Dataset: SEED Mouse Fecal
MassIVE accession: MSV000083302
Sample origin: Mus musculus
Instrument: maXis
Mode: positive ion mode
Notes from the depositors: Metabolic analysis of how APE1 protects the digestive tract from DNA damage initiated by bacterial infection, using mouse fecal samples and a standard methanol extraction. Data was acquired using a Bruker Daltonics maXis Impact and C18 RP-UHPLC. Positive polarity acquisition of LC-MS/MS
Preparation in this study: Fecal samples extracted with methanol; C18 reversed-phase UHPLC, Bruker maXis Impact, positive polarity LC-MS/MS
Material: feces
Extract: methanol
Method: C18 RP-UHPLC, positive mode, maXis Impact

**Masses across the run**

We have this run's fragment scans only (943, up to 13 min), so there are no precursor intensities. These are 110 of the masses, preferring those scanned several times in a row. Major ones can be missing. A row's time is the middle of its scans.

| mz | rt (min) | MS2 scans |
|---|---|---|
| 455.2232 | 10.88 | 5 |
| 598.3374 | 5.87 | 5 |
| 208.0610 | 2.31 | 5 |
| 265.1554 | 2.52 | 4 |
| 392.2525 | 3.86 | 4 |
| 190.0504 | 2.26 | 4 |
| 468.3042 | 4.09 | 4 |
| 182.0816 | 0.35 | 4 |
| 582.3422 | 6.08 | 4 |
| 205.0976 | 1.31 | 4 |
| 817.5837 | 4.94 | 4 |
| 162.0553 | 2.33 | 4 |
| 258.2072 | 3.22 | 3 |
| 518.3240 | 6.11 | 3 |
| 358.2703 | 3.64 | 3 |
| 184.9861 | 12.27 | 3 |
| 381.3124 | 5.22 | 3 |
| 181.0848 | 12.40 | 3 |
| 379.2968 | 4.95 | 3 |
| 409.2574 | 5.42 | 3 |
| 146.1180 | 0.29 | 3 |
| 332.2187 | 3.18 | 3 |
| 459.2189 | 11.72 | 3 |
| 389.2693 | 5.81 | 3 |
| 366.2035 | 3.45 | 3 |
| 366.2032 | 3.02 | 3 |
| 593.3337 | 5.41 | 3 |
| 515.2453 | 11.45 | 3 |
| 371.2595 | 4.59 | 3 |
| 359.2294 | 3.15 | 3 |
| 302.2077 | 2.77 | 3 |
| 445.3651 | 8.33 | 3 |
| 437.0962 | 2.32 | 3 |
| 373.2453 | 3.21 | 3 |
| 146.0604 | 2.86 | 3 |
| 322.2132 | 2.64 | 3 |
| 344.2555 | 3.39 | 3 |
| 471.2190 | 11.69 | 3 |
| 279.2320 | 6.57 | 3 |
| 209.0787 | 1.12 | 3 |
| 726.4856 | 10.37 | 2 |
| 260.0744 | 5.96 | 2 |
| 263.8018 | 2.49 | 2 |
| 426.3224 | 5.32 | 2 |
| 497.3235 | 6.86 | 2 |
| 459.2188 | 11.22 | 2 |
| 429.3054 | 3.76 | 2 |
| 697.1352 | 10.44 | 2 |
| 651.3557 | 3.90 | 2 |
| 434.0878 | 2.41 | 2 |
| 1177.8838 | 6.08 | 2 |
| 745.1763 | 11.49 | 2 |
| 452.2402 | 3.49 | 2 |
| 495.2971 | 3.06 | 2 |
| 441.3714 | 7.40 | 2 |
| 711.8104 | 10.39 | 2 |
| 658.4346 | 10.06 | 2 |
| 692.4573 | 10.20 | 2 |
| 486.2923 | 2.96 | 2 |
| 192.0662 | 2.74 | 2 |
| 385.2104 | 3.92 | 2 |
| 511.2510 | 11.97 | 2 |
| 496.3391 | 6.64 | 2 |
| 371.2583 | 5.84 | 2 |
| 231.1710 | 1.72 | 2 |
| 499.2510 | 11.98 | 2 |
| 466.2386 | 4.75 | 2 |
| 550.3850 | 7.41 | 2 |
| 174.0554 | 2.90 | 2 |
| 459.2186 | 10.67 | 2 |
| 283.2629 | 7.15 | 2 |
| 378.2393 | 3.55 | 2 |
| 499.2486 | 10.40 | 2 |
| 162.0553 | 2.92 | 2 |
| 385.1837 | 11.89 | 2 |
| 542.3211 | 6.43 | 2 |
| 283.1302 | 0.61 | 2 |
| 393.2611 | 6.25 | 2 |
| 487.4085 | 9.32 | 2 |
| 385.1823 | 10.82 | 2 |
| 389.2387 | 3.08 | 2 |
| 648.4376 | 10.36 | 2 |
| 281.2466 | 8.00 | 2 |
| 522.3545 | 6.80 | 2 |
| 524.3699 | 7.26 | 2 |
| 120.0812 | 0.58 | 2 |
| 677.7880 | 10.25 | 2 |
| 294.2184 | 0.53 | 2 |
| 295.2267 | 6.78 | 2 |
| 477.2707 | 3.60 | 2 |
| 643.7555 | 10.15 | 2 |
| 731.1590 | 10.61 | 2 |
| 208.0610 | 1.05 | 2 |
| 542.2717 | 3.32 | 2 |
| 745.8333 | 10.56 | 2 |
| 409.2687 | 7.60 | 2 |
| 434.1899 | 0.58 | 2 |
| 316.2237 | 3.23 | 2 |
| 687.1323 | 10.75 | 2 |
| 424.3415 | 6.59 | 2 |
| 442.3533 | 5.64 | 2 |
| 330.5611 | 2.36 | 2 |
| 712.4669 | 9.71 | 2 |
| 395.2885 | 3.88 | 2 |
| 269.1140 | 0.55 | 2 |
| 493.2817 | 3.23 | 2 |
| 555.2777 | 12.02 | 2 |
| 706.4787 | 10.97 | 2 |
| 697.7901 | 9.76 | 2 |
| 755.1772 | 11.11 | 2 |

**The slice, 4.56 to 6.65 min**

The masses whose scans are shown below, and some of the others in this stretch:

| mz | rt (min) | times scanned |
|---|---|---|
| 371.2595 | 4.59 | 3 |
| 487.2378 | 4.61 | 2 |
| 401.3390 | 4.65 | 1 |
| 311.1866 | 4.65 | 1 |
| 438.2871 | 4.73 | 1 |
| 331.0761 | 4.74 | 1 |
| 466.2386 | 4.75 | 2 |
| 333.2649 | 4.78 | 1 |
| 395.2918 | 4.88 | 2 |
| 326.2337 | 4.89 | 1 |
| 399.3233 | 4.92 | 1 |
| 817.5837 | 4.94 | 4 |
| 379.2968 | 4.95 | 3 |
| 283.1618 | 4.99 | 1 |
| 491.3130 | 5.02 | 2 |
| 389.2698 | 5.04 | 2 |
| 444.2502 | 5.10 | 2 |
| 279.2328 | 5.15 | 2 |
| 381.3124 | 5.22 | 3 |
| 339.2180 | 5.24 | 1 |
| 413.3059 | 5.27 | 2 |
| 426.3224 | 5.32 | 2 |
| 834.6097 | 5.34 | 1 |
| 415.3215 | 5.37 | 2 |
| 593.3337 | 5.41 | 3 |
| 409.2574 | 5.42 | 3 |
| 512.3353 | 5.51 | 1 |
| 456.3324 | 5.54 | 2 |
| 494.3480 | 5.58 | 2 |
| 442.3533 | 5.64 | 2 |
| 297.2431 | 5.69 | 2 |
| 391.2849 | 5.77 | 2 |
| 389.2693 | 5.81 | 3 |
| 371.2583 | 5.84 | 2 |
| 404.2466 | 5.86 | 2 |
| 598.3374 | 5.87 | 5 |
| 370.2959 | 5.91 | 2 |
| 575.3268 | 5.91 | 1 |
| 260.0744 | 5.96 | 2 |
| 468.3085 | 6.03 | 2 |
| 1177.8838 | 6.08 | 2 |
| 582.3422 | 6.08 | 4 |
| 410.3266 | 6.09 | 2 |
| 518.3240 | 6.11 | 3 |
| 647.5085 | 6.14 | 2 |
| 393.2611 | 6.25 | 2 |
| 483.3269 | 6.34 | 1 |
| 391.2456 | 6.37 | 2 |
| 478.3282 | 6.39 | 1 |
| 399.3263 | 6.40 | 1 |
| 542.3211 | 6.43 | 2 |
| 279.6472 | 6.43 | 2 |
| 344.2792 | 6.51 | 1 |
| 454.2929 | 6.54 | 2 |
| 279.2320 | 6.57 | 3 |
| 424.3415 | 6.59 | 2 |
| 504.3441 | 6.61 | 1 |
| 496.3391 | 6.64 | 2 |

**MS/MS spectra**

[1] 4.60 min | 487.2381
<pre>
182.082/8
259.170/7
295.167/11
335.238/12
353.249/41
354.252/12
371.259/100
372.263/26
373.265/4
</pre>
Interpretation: Tentative composition C24H39O8S+. Confidence 0.77.
Peak assignments:
m/z 259.170 C17H23O2+
m/z 353.249 C21H37O2S+
m/z 371.259 C21H39O3S+
Ranked candidates for C24H38O8S [M+H]+:
CC(CCC(=O)O)C1CCC2C3C(OS(=O)(=O)O)CC4CC(=O)CCC4(C)C3CC(O)C12C, p=0.22
CC(CCC(=O)O)C1CCC2C3C(O)C=C4CC(OS(=O)(=O)O)CCC4(C)C3CC(O)C12C (in silico), p=0.03
something else, p=0.75

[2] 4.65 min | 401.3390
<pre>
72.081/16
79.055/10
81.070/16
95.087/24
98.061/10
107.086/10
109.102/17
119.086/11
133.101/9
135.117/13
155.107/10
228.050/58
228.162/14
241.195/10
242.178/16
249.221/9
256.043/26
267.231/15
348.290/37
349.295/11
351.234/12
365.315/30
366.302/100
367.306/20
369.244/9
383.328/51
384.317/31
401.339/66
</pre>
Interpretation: Likely formula C22H44N2O4 ([M+H]+, ion C22H45N2O4+). Confidence 0.93.
Peak assignments:
m/z 72.081 C4H10N+
m/z 79.055 C6H7+
m/z 81.070 C6H9+
m/z 95.087 C7H11+
m/z 98.061 C5H8NO+
m/z 107.086 C8H11+
m/z 109.102 C8H13+
m/z 119.086 C9H11+
m/z 133.101 C10H13+
m/z 135.117 C10H15+
m/z 155.107 C9H15O2+
m/z 228.162 C12H22NO3+
m/z 242.178 C13H24NO3+
m/z 267.231 C17H31O2+
m/z 348.290 C22H38NO2+
m/z 365.315 C22H41N2O2+
m/z 366.302 C22H40NO3+
m/z 383.328 C22H43N2O3+
m/z 401.339 precursor

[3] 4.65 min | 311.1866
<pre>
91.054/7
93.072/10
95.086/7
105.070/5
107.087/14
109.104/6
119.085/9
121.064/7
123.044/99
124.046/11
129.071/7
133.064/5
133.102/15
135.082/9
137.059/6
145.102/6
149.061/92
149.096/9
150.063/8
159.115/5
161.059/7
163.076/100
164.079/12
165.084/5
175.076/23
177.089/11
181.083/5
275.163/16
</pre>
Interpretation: Likely formula C17H26O5 ([M+H]+, ion C17H27O5+). Confidence 0.70.
Peak assignments:
m/z 91.054 C7H7+
m/z 93.072 C7H9+
m/z 95.086 C7H11+
m/z 105.070 C8H9+
m/z 107.087 C8H11+
m/z 119.085 C9H11+
m/z 121.064 C8H9O+
m/z 123.044 C7H7O2+
m/z 129.071 C10H9+
m/z 133.064 C9H9O+
m/z 133.102 C10H13+
m/z 135.082 C9H11O+
m/z 137.059 C8H9O2+
m/z 145.102 C11H13+
m/z 149.061 C9H9O2+
m/z 149.096 C10H13O+
m/z 161.059 C10H9O2+
m/z 163.076 C10H11O2+
m/z 275.163 C17H23O3+

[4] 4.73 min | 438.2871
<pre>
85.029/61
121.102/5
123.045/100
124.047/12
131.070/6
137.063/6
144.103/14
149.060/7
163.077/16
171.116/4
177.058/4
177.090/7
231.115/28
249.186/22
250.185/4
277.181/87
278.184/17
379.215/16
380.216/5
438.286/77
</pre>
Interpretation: Fragments are those of a acylcarnitine. Mass fits CAR 17:4;O2, C24H39NO6, as [M+H]+.
Peak assignments:
m/z 85.029 C4H5O2+
m/z 121.102 C9H13+
m/z 123.045 C7H7O2+
m/z 131.070 C6H11O3+
m/z 144.103 C7H14NO2+
m/z 149.060 C9H9O2+
m/z 163.077 C10H11O2+
m/z 171.116 C13H15+
m/z 177.090 C11H13O2+
m/z 249.186 C16H25O2+
m/z 277.181 C17H25O3+
m/z 379.215 C21H31O6+
m/z 438.286 precursor

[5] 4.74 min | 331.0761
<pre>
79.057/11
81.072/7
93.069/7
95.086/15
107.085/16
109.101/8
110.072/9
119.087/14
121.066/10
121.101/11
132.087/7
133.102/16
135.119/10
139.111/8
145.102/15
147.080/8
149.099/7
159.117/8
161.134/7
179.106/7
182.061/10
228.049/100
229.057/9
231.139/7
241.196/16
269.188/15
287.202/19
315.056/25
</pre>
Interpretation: Small ions: 145.102 C11H13+, 133.102 C10H13+, 121.101 C9H13+, 95.086 C7H11+. Formula candidates: C16H15N2O4S+, score 0.15; C12H15N2O9+, score 0.09. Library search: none.

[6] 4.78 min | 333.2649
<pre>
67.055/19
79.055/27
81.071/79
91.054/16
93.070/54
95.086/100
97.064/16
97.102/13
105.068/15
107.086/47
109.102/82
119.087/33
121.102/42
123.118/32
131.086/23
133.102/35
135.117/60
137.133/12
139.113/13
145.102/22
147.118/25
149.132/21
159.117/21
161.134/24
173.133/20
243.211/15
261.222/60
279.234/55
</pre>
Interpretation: Likely formula C18H36O5 ([M+H]+, ion C18H37O5+). Confidence 0.97. Class: Fatty Acyls.
Peak assignments:
m/z 67.055 C5H7+
m/z 79.055 C6H7+
m/z 81.071 C6H9+
m/z 91.054 C7H7+
m/z 93.070 C7H9+
m/z 95.086 C7H11+
m/z 97.064 C6H9O+
m/z 97.102 C7H13+
m/z 107.086 C8H11+
m/z 109.102 C8H13+
m/z 119.087 C9H11+
m/z 121.102 C9H13+
m/z 123.118 C9H15+
m/z 131.086 C10H11+
m/z 133.102 C10H13+
m/z 135.117 C10H15+
m/z 137.133 C10H17+
m/z 139.113 C9H15O+
m/z 145.102 C11H13+
m/z 147.118 C11H15+
m/z 149.132 C11H17+
m/z 159.117 C12H15+
m/z 161.134 C12H17+
m/z 173.133 C13H17+
m/z 243.211 C18H27+
m/z 261.222 C18H29O+
m/z 279.234 C18H31O2+

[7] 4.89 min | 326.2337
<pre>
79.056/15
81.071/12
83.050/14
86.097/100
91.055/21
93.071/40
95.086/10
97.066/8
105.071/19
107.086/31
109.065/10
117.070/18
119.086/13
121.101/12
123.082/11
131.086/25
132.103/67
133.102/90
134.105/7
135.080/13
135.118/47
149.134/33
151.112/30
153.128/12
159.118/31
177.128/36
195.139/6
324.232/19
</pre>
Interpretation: Ion formula C18H32NO4+; adduct and structure open. Confidence 1.00.
Peak assignments:
m/z 79.056 C6H7+
m/z 81.071 C6H9+
m/z 83.050 C5H7O+
m/z 86.097 C5H12N+
m/z 91.055 C7H7+
m/z 93.071 C7H9+
m/z 95.086 C7H11+
m/z 97.066 C6H9O+
m/z 105.071 C8H9+
m/z 107.086 C8H11+
m/z 109.065 C7H9O+
m/z 117.070 C9H9+
m/z 119.086 C9H11+
m/z 121.101 C9H13+
m/z 123.082 C8H11O+
m/z 131.086 C10H11+
m/z 132.103 C6H14NO2+
m/z 133.102 C10H13+
m/z 135.080 C9H11O+
m/z 135.118 C10H15+
m/z 149.134 C11H17+
m/z 151.112 C10H15O+
m/z 153.128 C10H17O+
m/z 159.118 C12H15+
m/z 177.128 C12H17O+
m/z 195.139 C12H19O2+
Ranked candidates for C18H31NO4 [M+H]+:
N-<9,10-dihydrojasmonoyl>-(S)-isoleucine, CCCCCC1C(=O)CCC1CC(=O)NC(C(=O)O)C(C)CC, p=0.21
something else, p=0.79

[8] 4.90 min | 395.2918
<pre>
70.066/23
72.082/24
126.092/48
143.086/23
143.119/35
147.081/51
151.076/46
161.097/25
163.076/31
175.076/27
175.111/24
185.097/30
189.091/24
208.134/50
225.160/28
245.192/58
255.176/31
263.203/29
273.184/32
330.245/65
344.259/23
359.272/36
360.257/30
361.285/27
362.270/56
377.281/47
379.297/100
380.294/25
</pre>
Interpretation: Likely formula C22H38N2O4 ([M+H]+, ion C22H39N2O4+). A better scan would help confirm this. Confidence 0.71.
Peak assignments:
m/z 70.066 C4H8N+
m/z 72.082 C4H10N+
m/z 126.092 C7H12NO+
m/z 143.086 C11H11+
m/z 143.119 C7H15N2O+
m/z 147.081 C10H11O+
m/z 151.076 C9H11O2+
m/z 161.097 C11H13O+
m/z 163.076 C10H11O2+
m/z 175.076 C11H11O2+
m/z 175.111 C12H15O+
m/z 185.097 C13H13O+
m/z 189.091 C12H13O2+
m/z 208.134 C12H18NO2+
m/z 225.160 C12H21N2O2+
m/z 245.192 C17H25O+
m/z 263.203 C17H27O2+
m/z 273.184 C13H25N2O4+
m/z 330.245 C21H32NO2+
m/z 359.272 C22H35N2O2+
m/z 360.257 C22H34NO3+
m/z 377.281 C22H37N2O3+

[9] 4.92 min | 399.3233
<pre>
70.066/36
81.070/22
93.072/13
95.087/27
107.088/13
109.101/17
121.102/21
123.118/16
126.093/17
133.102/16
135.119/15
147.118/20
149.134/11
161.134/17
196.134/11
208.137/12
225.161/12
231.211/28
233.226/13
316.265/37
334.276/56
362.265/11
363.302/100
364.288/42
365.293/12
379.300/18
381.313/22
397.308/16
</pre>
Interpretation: Likely formula C22H42N2O4 ([M+H]+, ion C22H43N2O4+). A better scan would help confirm this. Confidence 0.71.
Peak assignments:
m/z 70.066 C4H8N+
m/z 81.070 C6H9+
m/z 95.087 C7H11+
m/z 109.101 C8H13+
m/z 121.102 C9H13+
m/z 123.118 C9H15+
m/z 126.093 C7H12NO+
m/z 133.102 C10H13+
m/z 147.118 C11H15+
m/z 149.134 C11H17+
m/z 161.134 C12H17+
m/z 196.134 C11H18NO2+
m/z 225.161 C12H21N2O2+
m/z 233.226 C17H29+
m/z 316.265 C21H34NO+
m/z 334.276 C21H36NO2+
m/z 363.302 C22H39N2O2+
m/z 364.288 C22H38NO3+
m/z 381.313 C22H41N2O3+

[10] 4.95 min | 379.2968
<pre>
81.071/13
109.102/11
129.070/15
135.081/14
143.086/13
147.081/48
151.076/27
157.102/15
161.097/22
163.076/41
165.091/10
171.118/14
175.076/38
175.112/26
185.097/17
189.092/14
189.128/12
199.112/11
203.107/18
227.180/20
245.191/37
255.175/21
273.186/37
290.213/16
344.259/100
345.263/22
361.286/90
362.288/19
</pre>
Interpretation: Tentative composition C22H39N2O3+. Confidence 0.54.
Peak assignments:
m/z 81.071 C6H9+
m/z 109.102 C8H13+
m/z 129.070 C10H9+
m/z 135.081 C9H11O+
m/z 143.086 C11H11+
m/z 147.081 C10H11O+
m/z 151.076 C9H11O2+
m/z 157.102 C12H13+
m/z 161.097 C11H13O+
m/z 163.076 C10H11O2+
m/z 165.091 C10H13O2+
m/z 171.118 C13H15+
m/z 175.076 C11H11O2+
m/z 175.112 C12H15O+
m/z 185.097 C13H13O+
m/z 189.092 C12H13O2+
m/z 189.128 C13H17O+
m/z 199.112 C14H15O+
m/z 203.107 C13H15O2+
m/z 245.191 C17H25O+
m/z 290.213 C18H28NO2+
m/z 344.259 C22H34NO2+
m/z 361.286 C22H37N2O2+

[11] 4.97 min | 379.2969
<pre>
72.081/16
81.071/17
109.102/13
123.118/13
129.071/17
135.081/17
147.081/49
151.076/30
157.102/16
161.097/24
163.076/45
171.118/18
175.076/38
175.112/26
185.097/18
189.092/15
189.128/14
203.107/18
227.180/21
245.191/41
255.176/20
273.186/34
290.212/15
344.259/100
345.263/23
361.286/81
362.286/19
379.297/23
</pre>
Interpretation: Tentative composition C22H39N2O3+. Confidence 0.54.
Peak assignments:
m/z 72.081 C4H10N+
m/z 81.071 C6H9+
m/z 109.102 C8H13+
m/z 123.118 C9H15+
m/z 129.071 C10H9+
m/z 135.081 C9H11O+
m/z 147.081 C10H11O+
m/z 151.076 C9H11O2+
m/z 157.102 C12H13+
m/z 161.097 C11H13O+
m/z 163.076 C10H11O2+
m/z 171.118 C13H15+
m/z 175.076 C11H11O2+
m/z 175.112 C12H15O+
m/z 185.097 C13H13O+
m/z 189.092 C12H13O2+
m/z 189.128 C13H17O+
m/z 203.107 C13H15O2+
m/z 245.191 C17H25O+
m/z 290.212 C18H28NO2+
m/z 344.259 C22H34NO2+
m/z 361.286 C22H37N2O2+
m/z 379.297 precursor

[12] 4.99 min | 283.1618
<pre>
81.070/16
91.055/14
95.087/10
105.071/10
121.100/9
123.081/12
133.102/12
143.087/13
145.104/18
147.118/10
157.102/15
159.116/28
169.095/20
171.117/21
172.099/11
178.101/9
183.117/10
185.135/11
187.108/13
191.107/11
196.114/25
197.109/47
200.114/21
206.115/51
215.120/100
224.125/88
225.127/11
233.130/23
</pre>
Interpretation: Small ions: 95.087 C7H11+, 81.070 C6H9+. No formula scored well. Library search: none.

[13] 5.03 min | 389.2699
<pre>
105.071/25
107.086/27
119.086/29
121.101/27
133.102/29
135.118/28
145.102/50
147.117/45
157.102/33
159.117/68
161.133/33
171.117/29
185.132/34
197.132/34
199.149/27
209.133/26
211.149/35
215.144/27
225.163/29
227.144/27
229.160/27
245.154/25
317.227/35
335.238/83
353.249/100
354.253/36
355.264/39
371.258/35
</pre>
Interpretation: Ion formula C24H37O4+; adduct and structure open. Confidence 1.00.
Peak assignments:
m/z 105.071 C8H9+
m/z 107.086 C8H11+
m/z 119.086 C9H11+
m/z 121.101 C9H13+
m/z 133.102 C10H13+
m/z 135.118 C10H15+
m/z 145.102 C11H13+
m/z 147.117 C11H15+
m/z 157.102 C12H13+
m/z 159.117 C12H15+
m/z 161.133 C12H17+
m/z 171.117 C13H15+
m/z 185.132 C14H17+
m/z 197.132 C15H17+
m/z 199.149 C15H19+
m/z 209.133 C16H17+
m/z 211.149 C16H19+
m/z 215.144 C15H19O+
m/z 225.163 C17H21+
m/z 227.144 C16H19O+
m/z 229.160 C16H21O+
m/z 245.154 C16H21O2+
m/z 317.227 C24H29+
m/z 335.238 C24H31O+
m/z 353.249 C24H33O2+
m/z 371.258 C24H35O3+
Ranked candidates:
3,12-Diketocholanic acid, CC(CCC(=O)O)C1CCC2C3CCC4CC(=O)CCC4(C)C3CC(=O)C12C as [M+H]+, p=0.27
CC(CCC(=O)O)C1CCC2C3C(=O)C(O)C4CC(O)CCC4(C)C3CCC12C as [M+H-H2O]+, p=0.06
7-Ketodeoxycholic acid, CC(CCC(=O)O)C1CCC2C3C(=O)CC4CC(O)CCC4(C)C3CC(O)C12C as [M+H-H2O]+, p=0.04
3,7-Diketocholanic acid, CC(CCC(=O)O)C1CCC2C3C(=O)CC4CC(=O)CCC4(C)C3CCC12C as [M+H]+, p=0.03
CC(CCC(=O)O)C1CCC2C3C(=O)CC4CC(O)CCC4(C)C3C(O)CC12C as [M+H-H2O]+, p=0.03
something else, p=0.57

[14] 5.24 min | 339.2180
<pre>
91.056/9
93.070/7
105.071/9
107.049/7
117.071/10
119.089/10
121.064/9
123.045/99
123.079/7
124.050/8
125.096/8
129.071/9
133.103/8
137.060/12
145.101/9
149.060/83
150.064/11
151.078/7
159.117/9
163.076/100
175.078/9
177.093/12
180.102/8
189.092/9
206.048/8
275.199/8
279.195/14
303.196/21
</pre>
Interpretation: Likely formula C19H30O5 ([M+H]+, ion C19H31O5+). Confidence 0.91.
Peak assignments:
m/z 91.056 C7H7+
m/z 93.070 C7H9+
m/z 105.071 C8H9+
m/z 107.049 C7H7O+
m/z 117.071 C9H9+
m/z 121.064 C8H9O+
m/z 123.045 C7H7O2+
m/z 123.079 C8H11O+
m/z 125.096 C8H13O+
m/z 129.071 C10H9+
m/z 133.103 C10H13+
m/z 137.060 C8H9O2+
m/z 145.101 C11H13+
m/z 149.060 C9H9O2+
m/z 159.117 C12H15+
m/z 163.076 C10H11O2+
m/z 177.093 C11H13O2+
m/z 275.199 C18H27O2+
m/z 279.195 C17H27O3+
m/z 303.196 C19H27O3+
Ranked candidates for C19H30O5 [M+H]+:
O=C(O)CCCCCCCCCCC(O)Cc1cc(O)cc(O)c1 (in silico), p=0.07
CC(=O)OC(CCCCCCCC(C)O)Cc1cc(O)cc(O)c1 (in silico), p=0.03
something else, p=0.90

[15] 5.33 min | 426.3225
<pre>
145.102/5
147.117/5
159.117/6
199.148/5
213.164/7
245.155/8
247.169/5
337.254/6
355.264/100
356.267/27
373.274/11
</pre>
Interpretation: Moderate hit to cholic acid, CC(CCC(=O)O)C1CCC2C3C(O)CC4CC(O)CCC4(C)C3CC(O)C12C; C24H40O5 as [M+NH4]+. The formula is firmer than the structure.
Peak assignments:
m/z 145.102 C11H13+
m/z 147.117 C11H15+
m/z 159.117 C12H15+
m/z 199.148 C15H19+
m/z 213.164 C16H21+
m/z 337.254 C24H33O+
m/z 355.264 C24H35O2+
m/z 373.274 C24H37O3+

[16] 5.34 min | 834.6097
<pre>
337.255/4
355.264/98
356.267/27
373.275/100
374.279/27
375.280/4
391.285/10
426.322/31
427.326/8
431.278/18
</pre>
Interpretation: Comes out with scan 15, and together they fit one molecule, C24H40O5, as [M+NH4]+ there and [2M+NH4]+ here. So this ion is probably C48H84NO10+.
Peak assignments:
m/z 337.255 C24H33O+
m/z 355.264 C24H35O2+
m/z 373.275 C24H37O3+
m/z 391.285 C24H39O4+
m/z 426.322 C24H44NO5+

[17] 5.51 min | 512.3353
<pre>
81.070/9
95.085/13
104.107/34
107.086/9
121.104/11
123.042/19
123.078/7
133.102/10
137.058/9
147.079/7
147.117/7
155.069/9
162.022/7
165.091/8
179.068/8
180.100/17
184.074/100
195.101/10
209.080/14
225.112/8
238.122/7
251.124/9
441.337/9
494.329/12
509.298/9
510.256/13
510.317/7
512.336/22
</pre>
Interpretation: Tentative composition C24H51NO8P+. Confidence 0.87.
Peak assignments:
m/z 81.070 C6H9+
m/z 95.085 C7H11+
m/z 104.107 C5H14NO+
m/z 107.086 C8H11+
m/z 133.102 C10H13+
m/z 147.079 C10H11O+
m/z 147.117 C11H15+
m/z 165.091 C10H13O2+
m/z 184.074 C5H15NO4P+
m/z 195.101 C11H15O3+
m/z 209.080 C11H13O4+
m/z 225.112 C12H17O4+
m/z 441.337 C22H50O6P+
m/z 494.329 C24H49NO7P+
m/z 512.336 precursor

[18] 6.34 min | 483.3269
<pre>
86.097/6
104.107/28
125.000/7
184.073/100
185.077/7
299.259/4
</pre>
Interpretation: Small ions: 104.107 C5H14NO+, 86.097 C5H12N+. Often a marker: 104.107 (choline); isomers are possible. No formula scored well. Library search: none.

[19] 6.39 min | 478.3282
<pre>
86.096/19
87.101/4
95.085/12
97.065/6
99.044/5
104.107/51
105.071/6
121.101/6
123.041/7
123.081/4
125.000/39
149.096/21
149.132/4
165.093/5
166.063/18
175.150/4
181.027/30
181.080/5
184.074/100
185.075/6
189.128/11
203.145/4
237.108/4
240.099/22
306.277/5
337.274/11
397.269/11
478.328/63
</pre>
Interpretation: Tentatively the lipid LPC O-16:2 (C24H48NO6P, [M+H]+). Confidence 0.59.
Peak assignments:
m/z 86.096 C5H12N+
m/z 95.085 C7H11+
m/z 97.065 C6H9O+
m/z 99.044 C5H7O2+
m/z 104.107 C5H14NO+
m/z 105.071 C8H9+
m/z 121.101 C9H13+
m/z 123.081 C8H11O+
m/z 125.000 C2H6O4P+
m/z 149.096 C10H13O+
m/z 149.132 C11H17+
m/z 165.093 C10H13O2+
m/z 166.063 C5H13NO3P+
m/z 181.027 C5H10O5P+
m/z 184.074 C5H15NO4P+
m/z 189.128 C13H17O+
m/z 203.145 C14H19O+
m/z 240.099 C8H19NO5P+
m/z 337.274 C21H37O3+
m/z 397.269 C19H42O6P+
m/z 478.328 precursor

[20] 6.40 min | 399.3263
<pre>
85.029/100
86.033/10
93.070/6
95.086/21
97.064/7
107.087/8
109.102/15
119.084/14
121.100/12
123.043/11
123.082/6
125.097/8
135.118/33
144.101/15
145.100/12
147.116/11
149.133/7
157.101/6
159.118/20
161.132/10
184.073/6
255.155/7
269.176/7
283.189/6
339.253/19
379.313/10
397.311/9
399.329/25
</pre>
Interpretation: Tentative composition C27H43O2+. Confidence 0.84.
Peak assignments:
m/z 85.029 C4H5O2+
m/z 93.070 C7H9+
m/z 95.086 C7H11+
m/z 97.064 C6H9O+
m/z 107.087 C8H11+
m/z 109.102 C8H13+
m/z 119.084 C9H11+
m/z 121.100 C9H13+
m/z 123.043 C7H7O2+
m/z 123.082 C8H11O+
m/z 125.097 C8H13O+
m/z 135.118 C10H15+
m/z 145.100 C11H13+
m/z 147.116 C11H15+
m/z 149.133 C11H17+
m/z 157.101 C12H13+
m/z 159.118 C12H15+
m/z 161.132 C12H17+
m/z 399.329 precursor
Ranked candidates:
Calcitriol, C=C1C(=CC=C2CCCC3(C)C2CCC3C(C)CCCC(C)(C)O)CC(O)CC1O as [M+H-H2O]+, p=0.12
Secalciferol, C=C1CCC(O)CC1=CC=C1CCCC2(C)C1CCC2C(C)CCC(O)C(C)(C)O as [M+H-H2O]+, p=0.10
CC(C)C(=O)C=CC(C)C1CCC2C3CC=C4CCC(O)CC4(C)C3CCC12C as [M+H]+, p=0.06
something else, p=0.72

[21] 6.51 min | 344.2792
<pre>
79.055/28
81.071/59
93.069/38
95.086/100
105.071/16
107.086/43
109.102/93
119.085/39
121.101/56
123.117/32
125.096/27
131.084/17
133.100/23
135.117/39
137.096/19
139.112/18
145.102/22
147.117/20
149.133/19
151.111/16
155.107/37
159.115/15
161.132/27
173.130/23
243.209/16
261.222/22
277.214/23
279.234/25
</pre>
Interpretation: Likely formula C19H34O4 ([M+NH4]+, ion C19H38NO4+). Confidence 0.85.
Peak assignments:
m/z 79.055 C6H7+
m/z 81.071 C6H9+
m/z 93.069 C7H9+
m/z 95.086 C7H11+
m/z 105.071 C8H9+
m/z 107.086 C8H11+
m/z 109.102 C8H13+
m/z 119.085 C9H11+
m/z 121.101 C9H13+
m/z 123.117 C9H15+
m/z 125.096 C8H13O+
m/z 133.100 C10H13+
m/z 135.117 C10H15+
m/z 137.096 C9H13O+
m/z 139.112 C9H15O+
m/z 145.102 C11H13+
m/z 147.117 C11H15+
m/z 149.133 C11H17+
m/z 151.111 C10H15O+
m/z 155.107 C9H15O2+
m/z 161.132 C12H17+
m/z 261.222 C18H29O+
m/z 277.214 C18H29O2+
m/z 279.234 C18H31O2+

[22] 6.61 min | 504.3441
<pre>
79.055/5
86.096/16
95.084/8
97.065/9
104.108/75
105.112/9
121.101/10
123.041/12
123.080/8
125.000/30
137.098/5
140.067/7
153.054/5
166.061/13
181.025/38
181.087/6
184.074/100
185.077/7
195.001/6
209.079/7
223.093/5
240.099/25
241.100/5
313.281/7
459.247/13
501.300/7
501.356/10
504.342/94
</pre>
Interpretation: Tentatively the lipid LPC O-18:3 (C26H50NO6P, [M+H]+). Confidence 0.51.
Peak assignments:
m/z 79.055 C6H7+
m/z 86.096 C5H12N+
m/z 97.065 C6H9O+
m/z 104.108 C5H14NO+
m/z 121.101 C9H13+
m/z 123.080 C8H11O+
m/z 125.000 C2H6O4P+
m/z 153.054 C8H9O3+
m/z 181.025 C5H10O5P+
m/z 181.087 C10H13O3+
m/z 184.074 C5H15NO4P+
m/z 240.099 C8H19NO5P+
m/z 504.342 precursor

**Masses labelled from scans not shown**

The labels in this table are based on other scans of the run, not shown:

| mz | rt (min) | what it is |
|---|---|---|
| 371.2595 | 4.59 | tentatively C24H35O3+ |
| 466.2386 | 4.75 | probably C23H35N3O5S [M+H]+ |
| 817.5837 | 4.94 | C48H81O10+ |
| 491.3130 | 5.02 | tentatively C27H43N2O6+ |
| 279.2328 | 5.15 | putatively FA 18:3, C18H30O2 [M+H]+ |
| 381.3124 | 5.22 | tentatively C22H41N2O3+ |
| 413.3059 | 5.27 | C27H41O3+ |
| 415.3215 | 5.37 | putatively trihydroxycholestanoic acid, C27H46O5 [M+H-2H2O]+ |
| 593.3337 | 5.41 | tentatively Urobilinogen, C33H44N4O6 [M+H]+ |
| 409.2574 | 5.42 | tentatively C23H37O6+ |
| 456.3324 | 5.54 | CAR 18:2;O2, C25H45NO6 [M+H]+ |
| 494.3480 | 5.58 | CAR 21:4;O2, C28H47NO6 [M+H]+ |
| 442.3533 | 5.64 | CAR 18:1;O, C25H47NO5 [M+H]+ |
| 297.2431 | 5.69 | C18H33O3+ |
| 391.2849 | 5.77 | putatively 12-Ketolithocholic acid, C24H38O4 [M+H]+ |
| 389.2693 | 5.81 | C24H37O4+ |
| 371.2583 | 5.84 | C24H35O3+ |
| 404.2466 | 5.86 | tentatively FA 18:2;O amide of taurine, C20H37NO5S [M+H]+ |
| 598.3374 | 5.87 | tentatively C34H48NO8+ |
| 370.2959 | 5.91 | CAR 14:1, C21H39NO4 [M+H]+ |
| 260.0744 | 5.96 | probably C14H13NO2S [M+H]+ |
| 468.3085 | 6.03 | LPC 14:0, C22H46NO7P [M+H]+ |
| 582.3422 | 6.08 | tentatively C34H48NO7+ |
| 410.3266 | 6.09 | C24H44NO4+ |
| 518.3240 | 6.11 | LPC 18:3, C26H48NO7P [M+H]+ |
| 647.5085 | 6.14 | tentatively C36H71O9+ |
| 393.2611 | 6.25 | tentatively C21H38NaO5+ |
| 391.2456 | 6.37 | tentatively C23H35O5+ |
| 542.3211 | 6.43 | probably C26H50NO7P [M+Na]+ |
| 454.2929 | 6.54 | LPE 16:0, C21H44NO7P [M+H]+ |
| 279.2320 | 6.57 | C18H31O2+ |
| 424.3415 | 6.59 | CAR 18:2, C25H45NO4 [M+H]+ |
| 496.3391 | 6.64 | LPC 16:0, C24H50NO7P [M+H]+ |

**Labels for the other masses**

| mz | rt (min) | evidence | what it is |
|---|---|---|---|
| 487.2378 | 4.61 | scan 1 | tentatively C24H39O8S+ |
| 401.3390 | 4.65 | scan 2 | probably C22H44N2O4 [M+H]+ |
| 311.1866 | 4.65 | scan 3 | probably C17H26O5 [M+H]+ |
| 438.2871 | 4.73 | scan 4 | CAR 17:4;O2, C24H39NO6 [M+H]+ |
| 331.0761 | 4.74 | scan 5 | unknown |
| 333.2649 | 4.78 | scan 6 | probably C18H36O5 [M+H]+ |
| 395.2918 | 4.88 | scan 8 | probably C22H38N2O4 [M+H]+ |
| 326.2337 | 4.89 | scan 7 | C18H32NO4+ |
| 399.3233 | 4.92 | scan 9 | probably C22H42N2O4 [M+H]+ |
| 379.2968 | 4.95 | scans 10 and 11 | tentatively C22H39N2O3+ |
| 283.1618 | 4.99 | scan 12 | unknown |
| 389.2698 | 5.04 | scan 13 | C24H37O4+ |
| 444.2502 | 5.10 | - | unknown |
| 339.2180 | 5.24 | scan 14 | probably C19H30O5 [M+H]+ |
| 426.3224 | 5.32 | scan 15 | tentatively cholic acid or an isomer, C24H40O5 [M+NH4]+ |
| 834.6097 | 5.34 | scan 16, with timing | probably [2M+NH4]+ of the molecule that gives 426.3224 (tentatively cholic acid or an isomer) |
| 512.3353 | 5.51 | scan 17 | tentatively C24H51NO8P+ |
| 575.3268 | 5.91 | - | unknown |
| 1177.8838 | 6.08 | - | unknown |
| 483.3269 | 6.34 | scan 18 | unknown |
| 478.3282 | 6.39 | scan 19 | tentatively LPC O-16:2, C24H48NO6P [M+H]+ |
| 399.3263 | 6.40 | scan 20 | tentatively C27H43O2+ |
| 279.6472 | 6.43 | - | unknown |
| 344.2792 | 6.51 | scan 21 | probably C19H34O4 [M+NH4]+ |
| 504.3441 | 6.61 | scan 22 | tentatively LPC O-18:3, C26H50NO6P [M+H]+ |

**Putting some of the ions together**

- At 5.32 min, 2 masses probably come from one molecule, tentatively cholic acid or an isomer (C24H40O5): 426.3224 [M+NH4]+ and 834.6097 [2M+NH4]+.